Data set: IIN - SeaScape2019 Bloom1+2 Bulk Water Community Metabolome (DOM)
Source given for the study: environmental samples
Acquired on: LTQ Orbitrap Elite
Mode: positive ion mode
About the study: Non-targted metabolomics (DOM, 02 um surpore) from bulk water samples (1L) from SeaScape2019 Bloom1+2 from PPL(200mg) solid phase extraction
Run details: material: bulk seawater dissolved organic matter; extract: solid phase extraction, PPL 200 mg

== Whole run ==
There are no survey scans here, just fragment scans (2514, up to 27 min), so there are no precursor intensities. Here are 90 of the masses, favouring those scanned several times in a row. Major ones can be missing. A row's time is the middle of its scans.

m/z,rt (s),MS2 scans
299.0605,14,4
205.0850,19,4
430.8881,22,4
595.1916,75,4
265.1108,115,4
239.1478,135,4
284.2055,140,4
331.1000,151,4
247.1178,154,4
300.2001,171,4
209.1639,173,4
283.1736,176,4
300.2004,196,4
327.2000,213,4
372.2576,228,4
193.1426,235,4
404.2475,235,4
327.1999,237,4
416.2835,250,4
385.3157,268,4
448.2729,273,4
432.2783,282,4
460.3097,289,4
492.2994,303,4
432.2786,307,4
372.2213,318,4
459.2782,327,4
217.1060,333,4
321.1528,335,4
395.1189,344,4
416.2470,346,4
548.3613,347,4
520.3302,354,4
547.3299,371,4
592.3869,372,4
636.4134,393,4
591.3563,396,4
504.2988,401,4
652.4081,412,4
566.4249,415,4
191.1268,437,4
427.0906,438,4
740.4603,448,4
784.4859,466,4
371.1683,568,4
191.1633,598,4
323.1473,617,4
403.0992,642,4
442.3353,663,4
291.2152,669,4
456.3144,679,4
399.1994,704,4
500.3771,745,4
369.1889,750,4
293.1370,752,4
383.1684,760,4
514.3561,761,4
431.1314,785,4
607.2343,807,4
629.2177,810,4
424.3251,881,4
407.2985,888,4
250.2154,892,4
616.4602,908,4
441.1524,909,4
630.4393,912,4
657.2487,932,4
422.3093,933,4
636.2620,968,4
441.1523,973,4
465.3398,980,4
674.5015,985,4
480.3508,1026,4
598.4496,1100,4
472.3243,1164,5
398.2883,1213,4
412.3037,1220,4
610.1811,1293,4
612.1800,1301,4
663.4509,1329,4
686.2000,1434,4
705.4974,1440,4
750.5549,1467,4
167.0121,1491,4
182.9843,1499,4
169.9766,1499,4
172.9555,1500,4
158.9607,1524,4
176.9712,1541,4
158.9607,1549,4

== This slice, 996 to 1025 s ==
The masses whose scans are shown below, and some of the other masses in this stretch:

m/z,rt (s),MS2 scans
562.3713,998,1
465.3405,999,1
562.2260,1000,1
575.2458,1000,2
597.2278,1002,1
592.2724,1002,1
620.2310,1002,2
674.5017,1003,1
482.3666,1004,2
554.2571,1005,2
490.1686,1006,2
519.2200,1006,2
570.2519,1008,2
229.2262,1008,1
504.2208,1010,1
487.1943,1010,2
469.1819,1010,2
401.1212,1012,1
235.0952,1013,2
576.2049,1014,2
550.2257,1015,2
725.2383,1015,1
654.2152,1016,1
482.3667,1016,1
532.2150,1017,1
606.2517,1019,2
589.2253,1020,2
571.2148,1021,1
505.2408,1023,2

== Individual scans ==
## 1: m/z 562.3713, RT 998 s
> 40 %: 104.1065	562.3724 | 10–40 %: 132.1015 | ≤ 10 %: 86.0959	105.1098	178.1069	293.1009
[M+H]+ of C32H51NO7; a weak lead is LDGCC 22:6, CCC=CCC=CCC=CCC=CCC=CCC=CCCC(=O)OCC(O)COC(OCC[N+](C)(C)C)C(=O)[O-] or something close to it. Estimated probability 0.65.
Fragment ions:
- 104.1065: C5H14NO+
- 132.1015: C6H14NO2+
- 178.1069: C7H16NO4+
- 562.3724: C32H52NO7+ (precursor)

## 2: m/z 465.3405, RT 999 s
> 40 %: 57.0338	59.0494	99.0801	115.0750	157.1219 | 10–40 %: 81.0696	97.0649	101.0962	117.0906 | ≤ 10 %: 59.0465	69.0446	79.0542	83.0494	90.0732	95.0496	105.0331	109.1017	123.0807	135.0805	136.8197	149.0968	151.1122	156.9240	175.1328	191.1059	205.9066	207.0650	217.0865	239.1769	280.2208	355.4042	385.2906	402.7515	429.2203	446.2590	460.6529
Best ion formula, uncertain: C24H49O8+. Estimated probability 0.85.
Fragment ions:
- 57.0338: C3H5O+
- 59.0494: C3H7O+
- 81.0696: C6H9+
- 83.0494: C5H7O+
- 95.0496: C6H7O+
- 97.0649: C6H9O+
- 99.0801: C6H11O+
- 101.0962: C6H13O+
- 105.0331: C7H5O+
- 109.1017: C8H13+
- 115.0750: C6H11O2+
- 117.0906: C6H13O2+
- 123.0807: C8H11O+
- 135.0805: C9H11O+
- 151.1122: C10H15O+
- 157.1219: C9H17O2+
- 175.1328: C9H19O3+
- 191.1059: C12H15O2+

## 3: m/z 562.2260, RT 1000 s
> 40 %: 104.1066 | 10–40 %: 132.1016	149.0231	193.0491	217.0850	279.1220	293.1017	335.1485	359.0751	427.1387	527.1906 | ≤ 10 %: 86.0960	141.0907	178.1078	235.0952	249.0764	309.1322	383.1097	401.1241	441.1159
Best ion formula, uncertain: C28H36NO11+. Estimated probability 0.74.
Fragment ions:
- 141.0907: C8H13O2+
- 149.0231: C8H5O3+
- 178.1078: C7H16NO4+
- 193.0491: C10H9O4+
- 217.0850: C13H13O3+
- 235.0952: C13H15O4+
- 279.1220: C15H19O5+
- 293.1017: C15H17O6+
- 335.1485: C18H23O6+
- 359.0751: C18H15O8+
- 427.1387: C23H23O8+
- 527.1906: C28H31O10+ (H2O + NH3 lost)

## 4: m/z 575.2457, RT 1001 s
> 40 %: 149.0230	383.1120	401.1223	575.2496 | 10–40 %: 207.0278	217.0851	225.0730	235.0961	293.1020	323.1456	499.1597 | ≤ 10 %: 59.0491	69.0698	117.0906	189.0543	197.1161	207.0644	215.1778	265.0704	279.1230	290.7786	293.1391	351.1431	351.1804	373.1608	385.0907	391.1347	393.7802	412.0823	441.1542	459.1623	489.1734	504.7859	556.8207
Best ion formula, uncertain: C30H39O11+. This ion alone may not settle the call. Estimated probability 0.79.
Fragment ions:
- 59.0491: C3H7O+
- 69.0698: C5H9+
- 117.0906: C6H13O2+
- 149.0230: C8H5O3+
- 189.0543: C11H9O3+
- 197.1161: C11H17O3+
- 207.0278: C10H7O5+
- 207.0644: C11H11O4+
- 217.0851: C13H13O3+
- 235.0961: C13H15O4+
- 265.0704: C13H13O6+
- 293.1020: C15H17O6+
- 351.1431: C18H23O7+
- 383.1120: C21H19O7+
- 401.1223: C21H21O8+
- 441.1542: C24H25O8+
- 489.1734: C25H29O10+ (C5H10O lost)
- 575.2496: C30H39O11+ (precursor)

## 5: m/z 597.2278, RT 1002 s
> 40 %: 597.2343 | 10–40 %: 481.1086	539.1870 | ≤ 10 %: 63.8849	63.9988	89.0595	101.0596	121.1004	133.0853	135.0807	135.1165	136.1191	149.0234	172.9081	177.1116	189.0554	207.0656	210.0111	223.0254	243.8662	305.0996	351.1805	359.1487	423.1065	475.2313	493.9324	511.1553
Fragments with one fitting formula: 133.0853 C6H13O3+, 89.0595 C4H9O2+.

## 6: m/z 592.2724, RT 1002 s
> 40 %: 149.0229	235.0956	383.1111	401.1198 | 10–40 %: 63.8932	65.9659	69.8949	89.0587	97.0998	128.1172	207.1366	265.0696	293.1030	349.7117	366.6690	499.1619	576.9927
Best ion formula, uncertain: C30H42NO11+.

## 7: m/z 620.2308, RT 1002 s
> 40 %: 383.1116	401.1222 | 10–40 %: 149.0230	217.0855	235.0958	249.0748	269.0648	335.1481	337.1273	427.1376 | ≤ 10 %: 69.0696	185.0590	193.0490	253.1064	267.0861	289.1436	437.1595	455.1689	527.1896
Likely formula C30H34O13 ([M+NH4]+, ion C30H38NO13+). Estimated probability 0.88.
Fragment ions:
- 149.0230: C8H5O3+
- 185.0590: C12H9O2+
- 193.0490: C10H9O4+
- 217.0855: C13H13O3+
- 235.0958: C13H15O4+
- 249.0748: C13H13O5+
- 253.1064: C13H17O5+
- 267.0861: C13H15O6+
- 269.0648: C12H13O7+
- 289.1436: C17H21O4+
- 335.1481: C18H23O6+
- 337.1273: C17H21O7+
- 383.1116: C21H19O7+
- 401.1222: C21H21O8+
- 427.1376: C23H23O8+
- 455.1689: C25H27O8+
- 527.1896: C28H31O10+ (C2H7NO3 lost)

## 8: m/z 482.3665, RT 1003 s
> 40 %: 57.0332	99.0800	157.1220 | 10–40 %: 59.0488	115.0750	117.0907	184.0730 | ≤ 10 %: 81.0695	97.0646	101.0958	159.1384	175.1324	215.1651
Likely formula C24H48O8 ([M+NH4]+, ion C24H52NO8+). Estimated probability 0.87. Likely class: Organooxygen compounds.
Fragment ions:
- 57.0332: C3H5O+
- 59.0488: C3H7O+
- 81.0695: C6H9+
- 97.0646: C6H9O+
- 99.0800: C6H11O+
- 101.0958: C6H13O+
- 115.0750: C6H11O2+
- 117.0907: C6H13O2+
- 157.1220: C9H17O2+
- 175.1324: C9H19O3+
Candidates for C24H48O8 [M+NH4]+, with the chance of each:
- C=CCOCC(C)OCC(C)OCC(C)OCC(C)OCC(C)OCC(C)OCC(C)O (in silico): 22%
- something else: 78%

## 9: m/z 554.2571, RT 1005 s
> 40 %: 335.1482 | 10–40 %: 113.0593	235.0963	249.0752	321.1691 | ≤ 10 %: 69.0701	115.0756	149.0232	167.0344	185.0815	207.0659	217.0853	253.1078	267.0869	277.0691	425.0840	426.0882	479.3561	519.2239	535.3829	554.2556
Likely formula C27H36O11 ([M+NH4]+, ion C27H40NO11+). Estimated probability 0.87.
Fragment ions:
- 69.0701: C5H9+
- 113.0593: C6H9O2+
- 149.0232: C8H5O3+
- 217.0853: C13H13O3+
- 235.0963: C13H15O4+
- 249.0752: C13H13O5+
- 277.0691: C14H13O6+
- 321.1691: C18H25O5+
- 335.1482: C18H23O6+
- 554.2556: C27H40NO11+ (precursor)

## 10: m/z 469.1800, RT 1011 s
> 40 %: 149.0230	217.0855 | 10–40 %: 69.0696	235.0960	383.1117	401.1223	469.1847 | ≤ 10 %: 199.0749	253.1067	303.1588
Tentative formulas, best first: C21H29N2O10+, score 0.44. Fragments with one fitting formula: 69.0696 C5H9+.

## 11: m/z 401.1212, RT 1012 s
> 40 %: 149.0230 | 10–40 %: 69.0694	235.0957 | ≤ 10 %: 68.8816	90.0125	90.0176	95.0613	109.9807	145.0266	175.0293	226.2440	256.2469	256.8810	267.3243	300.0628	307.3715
Best ion formula, uncertain: C21H21O8+. A better scan would help confirm this. Estimated probability 0.75.
Fragment ions:
- 69.0694: C5H9+
- 149.0230: C8H5O3+
- 235.0957: C13H15O4+

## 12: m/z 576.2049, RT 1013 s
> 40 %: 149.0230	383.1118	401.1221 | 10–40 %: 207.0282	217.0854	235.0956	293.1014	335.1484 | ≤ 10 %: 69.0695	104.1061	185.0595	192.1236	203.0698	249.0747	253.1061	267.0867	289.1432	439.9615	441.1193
Likely formula C28H30O12 ([M+NH4]+, ion C28H34NO12+). Estimated probability 0.87.
Fragment ions:
- 69.0695: C5H9+
- 149.0230: C8H5O3+
- 185.0595: C12H9O2+
- 203.0698: C12H11O3+
- 207.0282: C10H7O5+
- 217.0854: C13H13O3+
- 235.0956: C13H15O4+
- 249.0747: C13H13O5+
- 289.1432: C17H21O4+
- 293.1014: C15H17O6+
- 335.1484: C18H23O6+
- 383.1118: C21H19O7+
- 401.1221: C21H21O8+

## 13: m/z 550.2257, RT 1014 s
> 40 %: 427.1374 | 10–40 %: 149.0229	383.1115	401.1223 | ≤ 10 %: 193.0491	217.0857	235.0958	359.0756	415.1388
Likely formula C27H32O11 ([M+NH4]+, ion C27H36NO11+). Much of the strong signal is not assigned to this ion.

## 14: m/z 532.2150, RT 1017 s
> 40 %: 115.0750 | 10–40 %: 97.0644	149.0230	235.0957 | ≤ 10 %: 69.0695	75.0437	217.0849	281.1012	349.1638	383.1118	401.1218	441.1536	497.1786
Best ion formula, uncertain: C27H34NO10+. This ion alone may not settle the call. Estimated probability 0.76.
Fragment ions:
- 97.0644: C6H9O+
- 115.0750: C6H11O2+
- 149.0230: C8H5O3+
- 235.0957: C13H15O4+
- 281.1012: C14H17O6+
- 349.1638: C19H25O6+
- 383.1118: C21H19O7+
- 401.1218: C21H21O8+
- 441.1536: C24H25O8+ (C3H9NO2 lost)

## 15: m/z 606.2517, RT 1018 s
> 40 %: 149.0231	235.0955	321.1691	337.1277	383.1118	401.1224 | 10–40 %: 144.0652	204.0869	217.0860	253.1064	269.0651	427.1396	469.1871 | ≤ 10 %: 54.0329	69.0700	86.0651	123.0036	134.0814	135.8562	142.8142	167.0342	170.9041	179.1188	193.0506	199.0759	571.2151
The ion is C30H40NO12+. Estimated probability 0.95.
Fragment ions:
- 69.0700: C5H9+
- 149.0231: C8H5O3+
- 167.0342: C8H7O4+
- 204.0869: C8H14NO5+
- 217.0860: C13H13O3+
- 235.0955: C13H15O4+
- 253.1064: C13H17O5+
- 269.0651: C12H13O7+
- 321.1691: C18H25O5+
- 337.1277: C17H21O7+
- 383.1118: C21H19O7+
- 401.1224: C21H21O8+
- 469.1871: C29H27NO5+•
- 571.2151: C30H35O11+ (H2O + NH3 lost)

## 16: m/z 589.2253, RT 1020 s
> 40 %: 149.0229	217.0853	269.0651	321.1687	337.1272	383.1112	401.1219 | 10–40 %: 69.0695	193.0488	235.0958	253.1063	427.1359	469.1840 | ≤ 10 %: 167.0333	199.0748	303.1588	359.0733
Likely formula C30H36O12 ([M+H]+, ion C30H37O12+). Estimated probability 0.80.
Fragment ions:
- 69.0695: C5H9+
- 149.0229: C8H5O3+
- 167.0333: C8H7O4+
- 193.0488: C10H9O4+
- 199.0748: C13H11O2+
- 217.0853: C13H13O3+
- 235.0958: C13H15O4+
- 253.1063: C13H17O5+
- 269.0651: C12H13O7+
- 321.1687: C18H25O5+
- 337.1272: C17H21O7+
- 383.1112: C21H19O7+
- 401.1219: C21H21O8+
- 469.1840: C26H29O8+

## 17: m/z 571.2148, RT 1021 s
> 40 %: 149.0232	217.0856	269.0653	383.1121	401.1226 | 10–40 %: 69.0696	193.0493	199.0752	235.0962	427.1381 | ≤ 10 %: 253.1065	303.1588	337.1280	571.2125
Elutes with scan 16, and together they fit one molecule, C30H36O12, as [M+H]+ there and [M+H-H2O]+ here. That would make the ion C30H35O11+.
Fragment ions:
- 69.0696: C5H9+
- 149.0232: C8H5O3+
- 193.0493: C10H9O4+
- 199.0752: C13H11O2+
- 217.0856: C13H13O3+
- 235.0962: C13H15O4+
- 253.1065: C13H17O5+
- 269.0653: C12H13O7+
- 303.1588: C18H23O4+
- 337.1280: C17H21O7+
- 383.1121: C21H19O7+
- 401.1226: C21H21O8+
- 427.1381: C23H23O8+
- 571.2125: C30H35O11+ (precursor)

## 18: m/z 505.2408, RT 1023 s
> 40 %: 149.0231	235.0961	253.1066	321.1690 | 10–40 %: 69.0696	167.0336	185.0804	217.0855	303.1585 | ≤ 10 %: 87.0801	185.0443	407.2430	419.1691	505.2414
Best ion formula, uncertain: C27H37O9+. Estimated probability 0.64.
Fragment ions:
- 69.0696: C5H9+
- 149.0231: C8H5O3+
- 167.0336: C8H7O4+
- 185.0443: C8H9O5+
- 185.0804: C9H13O4+
- 217.0855: C13H13O3+
- 235.0961: C13H15O4+
- 253.1066: C13H17O5+
- 303.1585: C18H23O4+
- 321.1690: C18H25O5+
- 419.1691: C22H27O8+ (C5H10O lost)
- 505.2414: C27H37O9+ (precursor)

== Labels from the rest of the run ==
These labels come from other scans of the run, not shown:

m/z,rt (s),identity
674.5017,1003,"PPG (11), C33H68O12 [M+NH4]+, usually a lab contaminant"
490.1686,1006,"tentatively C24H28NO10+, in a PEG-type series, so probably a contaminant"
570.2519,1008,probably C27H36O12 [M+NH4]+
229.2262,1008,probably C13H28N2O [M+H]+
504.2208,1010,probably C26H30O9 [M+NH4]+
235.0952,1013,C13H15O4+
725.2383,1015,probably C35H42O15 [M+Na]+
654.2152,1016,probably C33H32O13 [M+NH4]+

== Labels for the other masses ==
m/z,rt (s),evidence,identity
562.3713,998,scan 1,"tentatively LDGCC 22:6 or an isomer, C32H51NO7 [M+H]+"
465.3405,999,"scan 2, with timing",probably [M+H]+ of the molecule that gives 482.3666 (C24H48O8)
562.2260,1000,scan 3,tentatively C28H36NO11+
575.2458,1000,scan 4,tentatively C30H39O11+
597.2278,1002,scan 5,no label
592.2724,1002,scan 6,tentatively C30H42NO11+
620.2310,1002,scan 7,probably C30H34O13 [M+NH4]+
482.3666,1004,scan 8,probably C24H48O8 [M+NH4]+
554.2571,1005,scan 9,probably C27H36O11 [M+NH4]+
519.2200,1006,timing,probably [M+H-H2O]+ of the molecule that gives 554.2571 (C27H36O11)
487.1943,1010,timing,probably [M+H]+ of the molecule that gives 504.2208 (C26H30O9)
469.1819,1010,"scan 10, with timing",probably [M+H-H2O]+ of the molecule that gives 504.2208 (C26H30O9)
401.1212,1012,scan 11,tentatively C21H21O8+
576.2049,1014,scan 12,probably C28H30O12 [M+NH4]+
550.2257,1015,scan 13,probably C27H32O11 [M+NH4]+ (the spectrum may be mixed)
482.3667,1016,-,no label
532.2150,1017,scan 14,tentatively C27H34NO10+
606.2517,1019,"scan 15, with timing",probably [M+NH4]+ of the molecule that gives 589.2253 (C30H36O12)
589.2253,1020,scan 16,probably C30H36O12 [M+H]+
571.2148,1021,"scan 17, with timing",probably [M+H-H2O]+ of the molecule that gives 589.2253 (C30H36O12)
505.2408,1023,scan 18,tentatively C27H37O9+

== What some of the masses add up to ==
- At 1004 s, 2 masses probably come from one molecule, C24H48O8: 482.3666 [M+NH4]+ and 465.3405 [M+H]+.
- At 1005 s, 2 masses probably come from one molecule, C27H36O11: 554.2571 [M+NH4]+ and 519.2200 [M+H-H2O]+.
- At 1010 s, 3 masses probably come from one molecule, C26H30O9: 504.2208 [M+NH4]+, 487.1943 [M+H]+ and 469.1819 [M+H-H2O]+.
- At 1020 s, 3 masses probably come from one molecule, C30H36O12: 589.2253 [M+H]+, 606.2517 [M+NH4]+ and 571.2148 [M+H-H2O]+.